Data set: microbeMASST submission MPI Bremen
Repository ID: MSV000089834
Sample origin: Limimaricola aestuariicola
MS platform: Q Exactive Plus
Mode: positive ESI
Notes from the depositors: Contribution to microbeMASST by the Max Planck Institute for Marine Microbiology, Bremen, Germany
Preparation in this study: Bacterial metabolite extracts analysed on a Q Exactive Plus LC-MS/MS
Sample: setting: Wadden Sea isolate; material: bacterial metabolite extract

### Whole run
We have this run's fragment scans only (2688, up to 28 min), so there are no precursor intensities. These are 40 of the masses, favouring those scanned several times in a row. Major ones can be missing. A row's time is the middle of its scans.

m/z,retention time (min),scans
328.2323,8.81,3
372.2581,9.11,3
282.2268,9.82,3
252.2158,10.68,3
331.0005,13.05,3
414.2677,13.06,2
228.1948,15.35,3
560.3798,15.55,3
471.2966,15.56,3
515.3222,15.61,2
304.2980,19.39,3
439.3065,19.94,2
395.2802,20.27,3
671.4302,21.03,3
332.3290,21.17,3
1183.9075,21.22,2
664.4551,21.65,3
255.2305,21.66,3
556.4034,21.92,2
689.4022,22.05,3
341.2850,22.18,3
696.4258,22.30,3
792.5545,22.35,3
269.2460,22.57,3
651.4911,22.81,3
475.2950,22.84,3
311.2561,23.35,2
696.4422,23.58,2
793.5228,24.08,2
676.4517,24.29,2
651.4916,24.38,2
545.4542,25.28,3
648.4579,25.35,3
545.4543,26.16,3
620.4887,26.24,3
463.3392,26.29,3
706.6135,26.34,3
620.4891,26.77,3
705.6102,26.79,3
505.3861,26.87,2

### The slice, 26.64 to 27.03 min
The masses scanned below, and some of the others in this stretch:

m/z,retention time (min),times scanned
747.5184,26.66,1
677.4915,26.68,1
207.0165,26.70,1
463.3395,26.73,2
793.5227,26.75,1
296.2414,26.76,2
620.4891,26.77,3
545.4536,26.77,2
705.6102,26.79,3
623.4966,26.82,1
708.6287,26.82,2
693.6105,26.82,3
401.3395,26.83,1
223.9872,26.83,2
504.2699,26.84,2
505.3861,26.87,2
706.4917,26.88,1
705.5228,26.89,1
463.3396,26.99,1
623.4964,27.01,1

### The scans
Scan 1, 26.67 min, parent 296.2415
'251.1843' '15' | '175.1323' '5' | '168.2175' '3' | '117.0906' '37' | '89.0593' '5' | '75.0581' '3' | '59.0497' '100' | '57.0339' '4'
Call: C14H34NO5+; most likely C14H30O5 as [M+NH4]+. No structure assigned. Confidence 0.71.
Ranked candidates for C14H30O5 [M+NH4]+: CCOCC(C)OCC(C)OCC(C)OCC(C)O (27%); 2-[2-[2-(2-ethoxypropoxy)propoxy]propoxy]propan-1-ol, CCOC(C)COC(C)COC(C)COC(C)CO (8%); CCOCCCOCCCOCCCOCCCO (in silico) (3%); something else (62%)
Assigned peaks: 251.1843 = C12H27O5+ (loss of C2H7N); 117.0906 = C6H13O2+; 89.0593 = C4H9O2+; 59.0497 = C3H7O+; 57.0339 = C3H5O+

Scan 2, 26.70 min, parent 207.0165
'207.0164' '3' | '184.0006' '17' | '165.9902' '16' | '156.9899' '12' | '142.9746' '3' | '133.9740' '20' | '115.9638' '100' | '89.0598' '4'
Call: Reads as inorganic or metal-containing ion. Confidence 0.80.

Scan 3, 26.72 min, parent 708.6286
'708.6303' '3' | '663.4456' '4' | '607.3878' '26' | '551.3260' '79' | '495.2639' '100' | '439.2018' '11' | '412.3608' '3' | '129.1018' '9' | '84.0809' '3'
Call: Best ion formula, uncertain: C43H83N2O5+. The selected precursor is its M+1 isotope peak.

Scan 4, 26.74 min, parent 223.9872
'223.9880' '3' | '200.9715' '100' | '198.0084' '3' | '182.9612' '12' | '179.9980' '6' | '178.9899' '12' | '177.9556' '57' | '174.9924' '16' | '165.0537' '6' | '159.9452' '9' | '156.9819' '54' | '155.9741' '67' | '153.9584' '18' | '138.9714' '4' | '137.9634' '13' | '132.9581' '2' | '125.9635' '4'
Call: Reads as inorganic or metal-containing ion. Confidence 0.80.

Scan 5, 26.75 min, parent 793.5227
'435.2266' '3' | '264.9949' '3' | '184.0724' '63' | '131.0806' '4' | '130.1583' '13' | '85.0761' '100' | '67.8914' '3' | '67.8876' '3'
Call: Small ions: 130.1583 C8H20N+, 85.0761 C4H9N2+.

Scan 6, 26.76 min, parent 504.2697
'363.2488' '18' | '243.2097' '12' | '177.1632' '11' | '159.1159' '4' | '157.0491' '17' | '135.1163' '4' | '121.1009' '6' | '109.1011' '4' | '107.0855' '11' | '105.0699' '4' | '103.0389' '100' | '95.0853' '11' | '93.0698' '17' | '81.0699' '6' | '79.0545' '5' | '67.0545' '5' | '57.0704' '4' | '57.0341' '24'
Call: Best ion formula, uncertain: C24H43NO8P+. Confidence 0.81.
Assigned peaks: 243.2097 = C18H27+; 177.1632 = C13H21+; 157.0491 = C7H9O4+; 121.1009 = C9H13+; 107.0855 = C8H11+; 103.0389 = C4H7O3+; 95.0853 = C7H11+; 93.0698 = C7H9+; 81.0699 = C6H9+; 79.0545 = C6H7+; 67.0545 = C5H7+; 57.0341 = C3H5O+

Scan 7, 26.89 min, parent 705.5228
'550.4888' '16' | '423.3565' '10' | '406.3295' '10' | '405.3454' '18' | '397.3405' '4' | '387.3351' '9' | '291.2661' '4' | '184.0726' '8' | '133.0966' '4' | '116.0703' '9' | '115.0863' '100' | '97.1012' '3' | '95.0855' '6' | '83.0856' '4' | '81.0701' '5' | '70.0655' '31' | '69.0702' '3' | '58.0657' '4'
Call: Composition C38H75NO8P+; not identified further. The selected precursor is its M+1 isotope peak.

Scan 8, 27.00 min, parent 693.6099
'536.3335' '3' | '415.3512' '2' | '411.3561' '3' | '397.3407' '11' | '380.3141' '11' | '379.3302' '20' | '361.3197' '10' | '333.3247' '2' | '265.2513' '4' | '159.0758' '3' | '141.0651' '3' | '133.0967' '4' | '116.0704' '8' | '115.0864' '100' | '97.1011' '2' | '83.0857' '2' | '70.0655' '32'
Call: C42H81N2O5+; most likely C42H80N2O5 as [M+H]+. No structure assigned. Confidence 0.98.
Ranked candidates for C42H80N2O5 [M+H]+: CCCCCCCCCCCCCCCC(CC(=O)NC(CCCN)C(=O)O)OC(=O)CCCCCCCCCC1CC1CCCCCC (24%); CCCCCCCCCC=CCCCCCCCC(=O)OC(CCCCCCCCC)CCCCCCCC(=O)NC(CCCN)C(=O)O (3%); CCCCCCCCC=CCCCCCCCCC(=O)OC(CCCCCCCCCCCCCCC)CC(=O)NC(CCCN)C(=O)O (in silico) (3%); something else (70%)
Assigned peaks: 397.3407 = C23H45N2O3+; 380.3141 = C23H42NO3+; 379.3302 = C23H43N2O2+; 361.3197 = C23H41N2O+; 133.0967 = C5H13N2O2+; 116.0704 = C5H10NO2+; 115.0864 = C5H11N2O+; 70.0655 = C4H8N+

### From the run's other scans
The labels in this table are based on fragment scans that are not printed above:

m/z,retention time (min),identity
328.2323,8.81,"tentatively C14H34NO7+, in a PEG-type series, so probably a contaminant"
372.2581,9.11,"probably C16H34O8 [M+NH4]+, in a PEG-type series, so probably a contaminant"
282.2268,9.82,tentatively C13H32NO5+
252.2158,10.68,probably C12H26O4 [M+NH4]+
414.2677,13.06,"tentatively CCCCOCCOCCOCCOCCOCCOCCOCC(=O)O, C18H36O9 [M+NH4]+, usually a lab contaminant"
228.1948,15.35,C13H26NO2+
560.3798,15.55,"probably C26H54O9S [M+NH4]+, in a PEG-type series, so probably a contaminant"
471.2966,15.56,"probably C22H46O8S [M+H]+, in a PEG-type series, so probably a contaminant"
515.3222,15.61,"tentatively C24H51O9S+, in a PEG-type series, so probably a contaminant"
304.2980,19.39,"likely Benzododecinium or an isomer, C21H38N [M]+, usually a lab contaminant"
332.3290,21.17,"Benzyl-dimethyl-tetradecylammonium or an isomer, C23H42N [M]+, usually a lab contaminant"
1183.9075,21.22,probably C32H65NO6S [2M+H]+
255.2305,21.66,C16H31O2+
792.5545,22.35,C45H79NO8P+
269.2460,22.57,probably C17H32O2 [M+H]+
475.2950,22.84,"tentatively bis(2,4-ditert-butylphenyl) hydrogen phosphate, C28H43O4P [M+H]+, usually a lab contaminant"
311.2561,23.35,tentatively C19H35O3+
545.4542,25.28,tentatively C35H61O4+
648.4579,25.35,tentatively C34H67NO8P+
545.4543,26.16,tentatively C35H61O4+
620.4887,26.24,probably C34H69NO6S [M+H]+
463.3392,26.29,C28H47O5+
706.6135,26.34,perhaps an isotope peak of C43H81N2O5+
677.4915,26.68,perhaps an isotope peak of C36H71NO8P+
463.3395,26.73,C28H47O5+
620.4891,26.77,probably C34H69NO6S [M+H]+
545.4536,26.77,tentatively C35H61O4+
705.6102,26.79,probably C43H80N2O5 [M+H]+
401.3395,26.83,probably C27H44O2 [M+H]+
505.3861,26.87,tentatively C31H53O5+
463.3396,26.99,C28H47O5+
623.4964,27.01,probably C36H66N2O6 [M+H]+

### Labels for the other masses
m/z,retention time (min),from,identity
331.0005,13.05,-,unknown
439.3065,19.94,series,"likely an ethoxylated polymer, in a series with steps of C2H4O"
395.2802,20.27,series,"likely an ethoxylated polymer, in a series with steps of C2H4O"
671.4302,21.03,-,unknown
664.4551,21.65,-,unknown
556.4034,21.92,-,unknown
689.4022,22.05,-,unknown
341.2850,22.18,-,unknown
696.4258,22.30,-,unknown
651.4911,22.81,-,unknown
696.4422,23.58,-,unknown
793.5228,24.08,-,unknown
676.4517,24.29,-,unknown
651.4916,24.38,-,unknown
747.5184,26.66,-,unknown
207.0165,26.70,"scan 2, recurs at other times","probably an inorganic or metal-containing ion (perhaps background, or a peak's tail)"
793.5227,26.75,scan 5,unknown
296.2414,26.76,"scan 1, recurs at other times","probably C14H30O5 [M+NH4]+ (perhaps background, or a peak's tail)"
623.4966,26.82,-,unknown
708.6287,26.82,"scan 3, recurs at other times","perhaps an isotope peak of C43H83N2O5+ (perhaps background, or a peak's tail)"
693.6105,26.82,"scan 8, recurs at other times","probably C42H80N2O5 [M+H]+ (perhaps background, or a peak's tail)"
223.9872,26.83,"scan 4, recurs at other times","probably an inorganic or metal-containing ion (perhaps background, or a peak's tail)"
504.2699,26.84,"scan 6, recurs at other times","tentatively C24H43NO8P+ (perhaps background, or a peak's tail)"
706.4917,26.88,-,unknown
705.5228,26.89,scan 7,perhaps an isotope peak of C38H75NO8P+